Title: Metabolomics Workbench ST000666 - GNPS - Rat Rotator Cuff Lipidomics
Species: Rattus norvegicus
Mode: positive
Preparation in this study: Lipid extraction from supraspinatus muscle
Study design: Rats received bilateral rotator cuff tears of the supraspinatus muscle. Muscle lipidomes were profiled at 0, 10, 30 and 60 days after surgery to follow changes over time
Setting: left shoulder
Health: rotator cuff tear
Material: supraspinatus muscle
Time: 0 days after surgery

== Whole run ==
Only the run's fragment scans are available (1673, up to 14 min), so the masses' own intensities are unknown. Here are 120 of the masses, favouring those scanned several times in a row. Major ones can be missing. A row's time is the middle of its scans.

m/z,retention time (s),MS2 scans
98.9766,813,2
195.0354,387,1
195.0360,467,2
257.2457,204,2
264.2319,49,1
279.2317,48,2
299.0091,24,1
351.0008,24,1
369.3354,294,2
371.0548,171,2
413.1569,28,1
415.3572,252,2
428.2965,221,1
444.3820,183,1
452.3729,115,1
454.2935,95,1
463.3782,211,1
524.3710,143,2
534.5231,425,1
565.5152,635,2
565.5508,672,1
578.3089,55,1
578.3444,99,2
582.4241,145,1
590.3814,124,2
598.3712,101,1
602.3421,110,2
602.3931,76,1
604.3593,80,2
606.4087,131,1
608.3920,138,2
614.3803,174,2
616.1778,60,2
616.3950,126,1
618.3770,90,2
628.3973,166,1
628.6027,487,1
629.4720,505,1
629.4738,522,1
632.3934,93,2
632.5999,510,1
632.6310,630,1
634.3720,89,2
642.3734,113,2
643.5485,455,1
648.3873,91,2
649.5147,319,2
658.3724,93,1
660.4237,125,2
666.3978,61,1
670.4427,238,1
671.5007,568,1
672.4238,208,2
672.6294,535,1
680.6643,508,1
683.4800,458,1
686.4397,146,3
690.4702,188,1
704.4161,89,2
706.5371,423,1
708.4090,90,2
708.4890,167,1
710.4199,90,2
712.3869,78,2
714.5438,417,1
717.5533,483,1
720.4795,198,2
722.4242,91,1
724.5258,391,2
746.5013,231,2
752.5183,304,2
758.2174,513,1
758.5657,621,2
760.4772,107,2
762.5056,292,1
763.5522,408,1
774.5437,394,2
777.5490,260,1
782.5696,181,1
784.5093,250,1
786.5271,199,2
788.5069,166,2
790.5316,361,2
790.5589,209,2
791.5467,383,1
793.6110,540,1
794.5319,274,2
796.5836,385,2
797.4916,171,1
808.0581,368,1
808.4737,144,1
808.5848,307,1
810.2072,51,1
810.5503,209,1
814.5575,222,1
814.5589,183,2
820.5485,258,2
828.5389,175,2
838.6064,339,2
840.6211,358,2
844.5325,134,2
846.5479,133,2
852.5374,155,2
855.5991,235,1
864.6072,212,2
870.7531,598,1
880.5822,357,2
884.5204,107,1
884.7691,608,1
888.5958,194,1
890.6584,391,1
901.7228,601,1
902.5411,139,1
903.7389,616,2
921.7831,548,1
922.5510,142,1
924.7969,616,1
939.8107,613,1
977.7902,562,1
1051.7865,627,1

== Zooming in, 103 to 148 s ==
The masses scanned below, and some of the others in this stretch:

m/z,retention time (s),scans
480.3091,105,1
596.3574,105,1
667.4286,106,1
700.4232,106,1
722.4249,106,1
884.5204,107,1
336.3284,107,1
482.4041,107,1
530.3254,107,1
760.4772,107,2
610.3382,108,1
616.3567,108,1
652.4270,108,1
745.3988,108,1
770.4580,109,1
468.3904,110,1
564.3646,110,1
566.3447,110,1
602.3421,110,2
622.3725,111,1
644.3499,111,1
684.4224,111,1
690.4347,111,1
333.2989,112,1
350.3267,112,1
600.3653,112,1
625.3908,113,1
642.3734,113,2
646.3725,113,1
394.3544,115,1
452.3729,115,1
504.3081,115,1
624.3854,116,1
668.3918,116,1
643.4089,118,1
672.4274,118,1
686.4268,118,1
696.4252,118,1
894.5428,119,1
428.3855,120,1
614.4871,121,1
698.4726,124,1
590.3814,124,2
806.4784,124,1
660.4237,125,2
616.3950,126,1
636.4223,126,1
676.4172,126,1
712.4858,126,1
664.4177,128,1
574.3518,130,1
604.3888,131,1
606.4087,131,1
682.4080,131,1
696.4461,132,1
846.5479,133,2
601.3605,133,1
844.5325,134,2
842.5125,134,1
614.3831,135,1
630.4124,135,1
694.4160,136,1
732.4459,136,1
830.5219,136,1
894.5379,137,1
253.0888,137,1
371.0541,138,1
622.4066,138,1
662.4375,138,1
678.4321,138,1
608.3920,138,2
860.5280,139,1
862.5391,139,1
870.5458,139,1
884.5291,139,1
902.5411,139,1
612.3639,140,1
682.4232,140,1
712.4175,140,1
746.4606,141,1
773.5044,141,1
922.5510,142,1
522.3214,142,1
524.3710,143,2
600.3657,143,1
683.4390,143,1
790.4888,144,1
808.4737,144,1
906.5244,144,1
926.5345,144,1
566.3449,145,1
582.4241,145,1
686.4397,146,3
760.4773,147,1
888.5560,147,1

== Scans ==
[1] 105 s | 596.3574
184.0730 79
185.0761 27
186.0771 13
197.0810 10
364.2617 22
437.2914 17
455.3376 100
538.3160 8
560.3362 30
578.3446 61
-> Losses from the precursor: 2 H2O to 560.3362, C2H8NO4P to 455.3376.

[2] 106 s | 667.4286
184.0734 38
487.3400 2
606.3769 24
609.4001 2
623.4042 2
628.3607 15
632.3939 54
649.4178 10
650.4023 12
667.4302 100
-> Losses from the precursor: NH3 to 650.4023, H2O to 649.4178, H2O + NH3 to 632.3939. Candidate ion formulas, none certain: C39H59N2O7+ 0.30; C37H60N2NaO7+ 0.21.

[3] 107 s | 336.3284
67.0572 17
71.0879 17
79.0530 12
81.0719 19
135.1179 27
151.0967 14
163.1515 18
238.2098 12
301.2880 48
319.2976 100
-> Unassigned.

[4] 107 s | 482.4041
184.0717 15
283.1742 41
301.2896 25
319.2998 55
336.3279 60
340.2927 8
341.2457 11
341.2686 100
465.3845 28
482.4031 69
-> Tentative composition C25H56NO7+. A better scan would help confirm this.

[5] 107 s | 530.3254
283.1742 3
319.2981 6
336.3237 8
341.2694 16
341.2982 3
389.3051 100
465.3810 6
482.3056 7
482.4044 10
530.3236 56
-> lysophosphatidylethanolamine; LPE 22:4; C27H48NO7P; [M+H]+. Double-bond position and branching are not determined.
Peak assignments:
319.2981 C22H39O+
341.2694 C20H37O4+
389.3051 C25H41O3+
482.3056 C26H45NO5P+ loss of CH4O2
530.3236 C27H49NO7P+ precursor

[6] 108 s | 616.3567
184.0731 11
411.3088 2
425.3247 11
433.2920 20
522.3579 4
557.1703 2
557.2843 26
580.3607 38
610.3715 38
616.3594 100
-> A weak lead: PC 21:1;O, C29H56NO9P, [M+Na]+.
Peak assignments:
433.2920 C24H42NaO5+
522.3579 C26H53NO7P+ loss of C3H3NaO2
557.2843 C26H47NaO9P+ loss of C3H9N
616.3594 C29H56NNaO9P+ precursor

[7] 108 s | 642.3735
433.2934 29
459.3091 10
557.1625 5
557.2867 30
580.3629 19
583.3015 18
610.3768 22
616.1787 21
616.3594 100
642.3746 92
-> Tentative composition C31H58NNaO9P+.
Peak assignments:
557.2867 C26H47NaO9P+ loss of C5H11N
580.3629 C28H55NO9P+ loss of C3H3Na
583.3015 C28H49NaO9P+ loss of C3H9N
642.3746 C31H58NNaO9P+ precursor

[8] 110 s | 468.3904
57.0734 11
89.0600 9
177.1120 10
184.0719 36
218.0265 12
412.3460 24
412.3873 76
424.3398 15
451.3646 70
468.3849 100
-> Losses from the precursor: NH3 to 451.3646. Low-mass fragments fit 89.0600 C4H9O2+.

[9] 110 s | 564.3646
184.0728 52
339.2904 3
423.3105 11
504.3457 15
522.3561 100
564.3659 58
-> Likely formula C28H54NO8P ([M+H]+, ion C28H55NO8P+). Likely class: Glycerophospholipids.
Peak assignments:
423.3105 C25H43O5+
504.3457 C26H51NO6P+ loss of C2H4O2
522.3561 C26H53NO7P+ loss of C2H2O
564.3659 C28H55NO8P+ precursor

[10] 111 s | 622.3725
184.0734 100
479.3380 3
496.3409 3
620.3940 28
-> Candidate ion formulas, none certain: C37H52NO7+ 0.29.

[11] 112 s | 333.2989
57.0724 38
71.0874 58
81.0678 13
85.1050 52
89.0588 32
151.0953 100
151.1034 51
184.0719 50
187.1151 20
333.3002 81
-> Low-mass fragments fit 89.0588 C4H9O2+. Often a marker: 89.0588 (polyethylene glycol unit); isomers are possible.

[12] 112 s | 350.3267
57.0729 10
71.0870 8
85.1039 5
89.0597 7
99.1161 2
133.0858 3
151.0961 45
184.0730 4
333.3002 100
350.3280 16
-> [M+NH4]+ of C19H40O4; a weak lead is 2-[2-(2-tridecoxyethoxy)ethoxy]ethanol, CCCCCCCCCCCCCOCCOCCOCCO or something close to it.
Possible structures for C19H40O4 [M+NH4]+ (probability):
2-[2-(2-tridecoxyethoxy)ethoxy]ethanol, CCCCCCCCCCCCCOCCOCCOCCO 35%
2-[2-[2-(11-methyldodecoxy)ethoxy]ethoxy]ethanol, CC(C)CCCCCCCCCCOCCOCCOCCO 5%
other 60%
Peak assignments:
151.0961 C6H15O4+
333.3002 C19H41O4+ loss of NH3
350.3280 C19H44NO4+ precursor

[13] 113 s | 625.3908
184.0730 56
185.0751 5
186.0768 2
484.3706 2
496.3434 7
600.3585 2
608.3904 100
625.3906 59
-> Tentative composition C30H59NO10P+. What was isolated is the M+1 isotope of that ion.

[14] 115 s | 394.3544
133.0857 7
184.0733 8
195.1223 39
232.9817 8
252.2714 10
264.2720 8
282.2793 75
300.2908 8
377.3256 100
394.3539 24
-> Tentative composition C21H48NO5+. A better scan would help confirm this.
Peak assignments:
195.1223 C8H19O5+
282.2793 C18H36NO+
300.2908 C18H38NO2+
377.3256 C21H45O5+ loss of NH3
394.3539 C21H48NO5+ precursor

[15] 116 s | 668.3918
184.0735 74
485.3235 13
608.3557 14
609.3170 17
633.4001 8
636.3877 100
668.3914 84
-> Tentative composition C33H60NNaO9P+. Another ion of the same compound would help confirm this.

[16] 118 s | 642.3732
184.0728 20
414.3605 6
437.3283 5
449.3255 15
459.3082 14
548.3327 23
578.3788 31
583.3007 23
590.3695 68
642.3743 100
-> Losses from the precursor: C3H9N to 583.3007. Candidate ion formulas, none certain: C35H52N3O8+ 0.19.

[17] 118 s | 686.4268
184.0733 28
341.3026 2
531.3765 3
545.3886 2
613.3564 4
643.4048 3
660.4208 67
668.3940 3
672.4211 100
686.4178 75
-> Candidate ion formulas, none certain: C39H60NO9+ 0.13.

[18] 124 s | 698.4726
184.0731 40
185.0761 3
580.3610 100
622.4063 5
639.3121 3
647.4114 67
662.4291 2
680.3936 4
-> Tentative composition C38H69NO8P+. Much of the strong signal is not assigned to this ion.

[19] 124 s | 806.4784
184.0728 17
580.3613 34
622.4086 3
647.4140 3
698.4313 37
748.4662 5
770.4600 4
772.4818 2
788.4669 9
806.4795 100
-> Losses from the precursor: H2O to 788.4669, 2 H2O to 770.4600.

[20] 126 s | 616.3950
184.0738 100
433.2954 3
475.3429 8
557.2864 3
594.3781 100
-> phosphatidylcholine; PC 24:3; C32H58NO8P; [M+H]+.
Peak assignments:
475.3429 C29H47O5+

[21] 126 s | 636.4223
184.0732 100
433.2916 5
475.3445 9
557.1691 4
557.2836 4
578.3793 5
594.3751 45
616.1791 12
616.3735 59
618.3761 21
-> Tentative composition C32H63NO9P+.
Peak assignments:
475.3445 C29H47O5+
578.3793 C29H57NO8P+ loss of C3H6O
594.3751 C29H57NO9P+ loss of C3H6

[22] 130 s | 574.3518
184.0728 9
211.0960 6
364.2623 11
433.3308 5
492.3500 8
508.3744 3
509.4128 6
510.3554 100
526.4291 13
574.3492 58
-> Candidate ion formulas, none certain: C36H48NO5+ 0.38.

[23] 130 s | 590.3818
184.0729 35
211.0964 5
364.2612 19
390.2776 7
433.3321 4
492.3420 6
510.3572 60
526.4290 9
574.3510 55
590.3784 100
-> Tentative composition C30H57NO8P+. Another ion of the same compound would help confirm this.
Peak assignments:
211.0964 C11H15O4+
364.2612 C18H39NO4P+
390.2776 C20H41NO4P+
433.3321 C27H45O4+
510.3572 C25H53NO7P+ loss of C5H4O
574.3510 C29H53NO8P+ loss of CH4
590.3784 C30H57NO8P+ precursor

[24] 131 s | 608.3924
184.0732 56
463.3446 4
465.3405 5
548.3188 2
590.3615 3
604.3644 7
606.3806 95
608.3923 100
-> Composition C30H59NO9P+; not identified further.

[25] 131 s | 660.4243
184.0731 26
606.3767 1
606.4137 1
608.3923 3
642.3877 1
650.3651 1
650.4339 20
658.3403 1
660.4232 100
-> A weak lead: PS O-28:3, C34H62NO9P, [M+H]+. A better scan would help confirm this.
Peak assignments:
606.3767 C30H57NO9P+ loss of C4H6
608.3923 C30H59NO9P+ loss of C4H4
660.4232 C34H63NO9P+ precursor

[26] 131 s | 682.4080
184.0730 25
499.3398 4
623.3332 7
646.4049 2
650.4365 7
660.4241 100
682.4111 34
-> Tentative composition C34H62NNaO9P+. Another ion of the same compound would help confirm this. Much of the strong signal is not assigned to this ion.

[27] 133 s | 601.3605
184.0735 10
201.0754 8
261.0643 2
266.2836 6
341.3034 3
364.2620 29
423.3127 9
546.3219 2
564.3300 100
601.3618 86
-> Candidate ion formulas, none certain: C35H50N2NaO5+ 0.12.

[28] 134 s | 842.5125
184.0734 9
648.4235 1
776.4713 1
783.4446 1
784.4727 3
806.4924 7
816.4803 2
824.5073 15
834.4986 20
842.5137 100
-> Losses from the precursor: H2O to 824.5073, 2 H2O to 806.4924.

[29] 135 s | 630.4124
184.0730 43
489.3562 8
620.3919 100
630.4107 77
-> Tentative composition C33H61NO8P+.

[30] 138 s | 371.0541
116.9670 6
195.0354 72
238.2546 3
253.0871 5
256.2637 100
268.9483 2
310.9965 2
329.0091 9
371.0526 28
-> Reads as metal adduct ion. A better scan would help confirm this.

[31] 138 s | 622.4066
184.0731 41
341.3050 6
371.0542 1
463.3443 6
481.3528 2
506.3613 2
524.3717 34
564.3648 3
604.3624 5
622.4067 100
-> Likely the lipid PC 23:1;O (C31H60NO9P, [M+H]+).
Peak assignments:
341.3050 C21H41O3+
463.3443 C28H47O5+
481.3528 C28H49O6+
506.3613 C26H53NO6P+
524.3717 C26H55NO7P+ loss of C5H6O2
564.3648 C28H55NO8P+ loss of C3H6O
622.4067 C31H61NO9P+ precursor

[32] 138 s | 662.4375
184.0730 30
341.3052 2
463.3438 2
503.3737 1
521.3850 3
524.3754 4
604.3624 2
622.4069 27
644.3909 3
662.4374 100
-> A weak lead: PS 28:0, C34H66NO10P, [M+H-H2O]+. A better scan would help confirm this.
Peak assignments:
341.3052 C21H41O3+
463.3438 C28H47O5+
503.3737 C31H51O5+
521.3850 C31H53O6+
524.3754 C33H50NO4+
604.3624 C30H55NO9P+ loss of C4H10
622.4069 C31H61NO9P+ loss of C3H4
662.4374 C34H65NO9P+ precursor

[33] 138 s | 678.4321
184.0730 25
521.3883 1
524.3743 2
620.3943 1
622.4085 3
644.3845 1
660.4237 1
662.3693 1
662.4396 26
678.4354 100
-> Tentative composition C34H65NO10P+.
Peak assignments:
620.3943 C31H59NO9P+ loss of C3H6O
622.4085 C31H61NO9P+ loss of C3H4O
660.4237 C34H63NO9P+ loss of H2O
678.4354 C34H65NO10P+ precursor

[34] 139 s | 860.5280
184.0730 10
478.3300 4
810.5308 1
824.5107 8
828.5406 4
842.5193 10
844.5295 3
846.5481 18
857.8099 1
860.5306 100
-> Losses from the precursor: H2O to 842.5193, 2 H2O to 824.5107.

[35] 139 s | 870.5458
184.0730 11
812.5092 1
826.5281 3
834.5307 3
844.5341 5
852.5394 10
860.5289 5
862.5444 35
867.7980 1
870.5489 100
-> Tentative composition C46H81NO12P+.

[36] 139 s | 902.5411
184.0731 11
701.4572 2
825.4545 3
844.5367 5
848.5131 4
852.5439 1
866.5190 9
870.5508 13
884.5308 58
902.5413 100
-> Losses from the precursor: H2O to 884.5308, 2 H2O to 866.5190.

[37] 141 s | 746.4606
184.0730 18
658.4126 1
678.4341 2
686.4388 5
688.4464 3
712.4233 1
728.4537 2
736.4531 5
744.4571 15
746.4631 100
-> Losses from the precursor: H2O to 728.4537, C2H4O2 to 686.4388.

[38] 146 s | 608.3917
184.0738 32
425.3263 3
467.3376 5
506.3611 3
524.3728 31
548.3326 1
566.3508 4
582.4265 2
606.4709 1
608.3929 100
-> A weak lead: PC 22:1;O, C30H58NO9P, [M+H]+.
Peak assignments:
425.3263 C25H45O5+
467.3376 C27H47O6+
506.3611 C26H53NO6P+
524.3728 C26H55NO7P+ loss of C4H4O2
608.3929 C30H59NO9P+ precursor

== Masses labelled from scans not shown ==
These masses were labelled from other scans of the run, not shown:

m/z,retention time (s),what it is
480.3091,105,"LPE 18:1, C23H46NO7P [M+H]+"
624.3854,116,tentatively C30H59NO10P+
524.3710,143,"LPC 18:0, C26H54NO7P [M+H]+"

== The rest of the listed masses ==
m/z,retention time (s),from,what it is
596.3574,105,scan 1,unknown
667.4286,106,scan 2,unknown
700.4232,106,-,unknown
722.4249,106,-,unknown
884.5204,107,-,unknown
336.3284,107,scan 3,unknown
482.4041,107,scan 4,tentatively C25H56NO7+
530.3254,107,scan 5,"LPE 22:4, C27H48NO7P [M+H]+"
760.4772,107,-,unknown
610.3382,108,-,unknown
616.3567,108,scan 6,"tentatively PC 21:1;O, C29H56NO9P [M+Na]+"
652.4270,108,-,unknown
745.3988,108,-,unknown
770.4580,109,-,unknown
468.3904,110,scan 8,unknown
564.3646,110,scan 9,probably C28H54NO8P [M+H]+
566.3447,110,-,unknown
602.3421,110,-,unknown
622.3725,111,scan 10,unknown
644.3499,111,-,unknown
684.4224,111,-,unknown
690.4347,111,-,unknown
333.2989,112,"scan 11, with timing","probably [M+H]+ of the molecule that gives 350.3267 (tentatively 2-[2-(2-tridecoxyethoxy)ethoxy]ethanol or an isomer), usually a lab contaminant"
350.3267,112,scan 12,"tentatively 2-[2-(2-tridecoxyethoxy)ethoxy]ethanol or an isomer, C19H40O4 [M+NH4]+, usually a lab contaminant"
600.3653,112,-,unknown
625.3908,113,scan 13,perhaps an isotope peak of C30H59NO10P+
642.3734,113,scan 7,tentatively C31H58NNaO9P+
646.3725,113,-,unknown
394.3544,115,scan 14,tentatively C21H48NO5+
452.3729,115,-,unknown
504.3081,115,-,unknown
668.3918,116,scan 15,tentatively C33H60NNaO9P+
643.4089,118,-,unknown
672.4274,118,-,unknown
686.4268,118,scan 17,unknown
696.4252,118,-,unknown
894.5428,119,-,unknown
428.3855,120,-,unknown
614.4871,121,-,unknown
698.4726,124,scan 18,tentatively C38H69NO8P+ (the spectrum may be mixed)
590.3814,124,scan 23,tentatively C30H57NO8P+
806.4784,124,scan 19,unknown
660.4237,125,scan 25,"tentatively PS O-28:3, C34H62NO9P [M+H]+"
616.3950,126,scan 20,"PC 24:3, C32H58NO8P [M+H]+"
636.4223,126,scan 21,tentatively C32H63NO9P+
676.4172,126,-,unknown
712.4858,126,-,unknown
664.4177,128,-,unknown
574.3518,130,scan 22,unknown
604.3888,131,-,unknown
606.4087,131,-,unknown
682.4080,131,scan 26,tentatively C34H62NNaO9P+ (the spectrum may be mixed)
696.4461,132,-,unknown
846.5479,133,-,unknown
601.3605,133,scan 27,unknown
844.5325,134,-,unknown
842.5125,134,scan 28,unknown
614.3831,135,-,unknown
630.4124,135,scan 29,tentatively C33H61NO8P+
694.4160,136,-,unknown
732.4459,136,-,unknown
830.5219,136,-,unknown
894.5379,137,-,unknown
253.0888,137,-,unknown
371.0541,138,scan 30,probably a metal adduct ion
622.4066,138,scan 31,"likely PC 23:1;O, C31H60NO9P [M+H]+"
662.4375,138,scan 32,"tentatively PS 28:0, C34H66NO10P [M+H-H2O]+"
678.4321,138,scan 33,tentatively C34H65NO10P+
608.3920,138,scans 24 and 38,"tentatively PC 22:1;O, C30H58NO9P [M+H]+"
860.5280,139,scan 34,unknown
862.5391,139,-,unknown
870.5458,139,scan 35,tentatively C46H81NO12P+
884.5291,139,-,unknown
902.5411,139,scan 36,unknown
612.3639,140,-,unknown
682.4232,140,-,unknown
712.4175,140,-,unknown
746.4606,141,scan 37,unknown
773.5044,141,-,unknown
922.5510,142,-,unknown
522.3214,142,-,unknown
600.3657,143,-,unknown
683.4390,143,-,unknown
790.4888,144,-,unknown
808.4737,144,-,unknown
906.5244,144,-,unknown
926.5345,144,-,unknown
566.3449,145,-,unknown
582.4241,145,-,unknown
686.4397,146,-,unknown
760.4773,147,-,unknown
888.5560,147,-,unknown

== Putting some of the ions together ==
- At 112 s, 2 masses probably come from one molecule, tentatively 2-[2-(2-tridecoxyethoxy)ethoxy]ethanol or an isomer (C19H40O4), usually a lab contaminant: 350.3267 [M+NH4]+ and 333.2989 [M+H]+.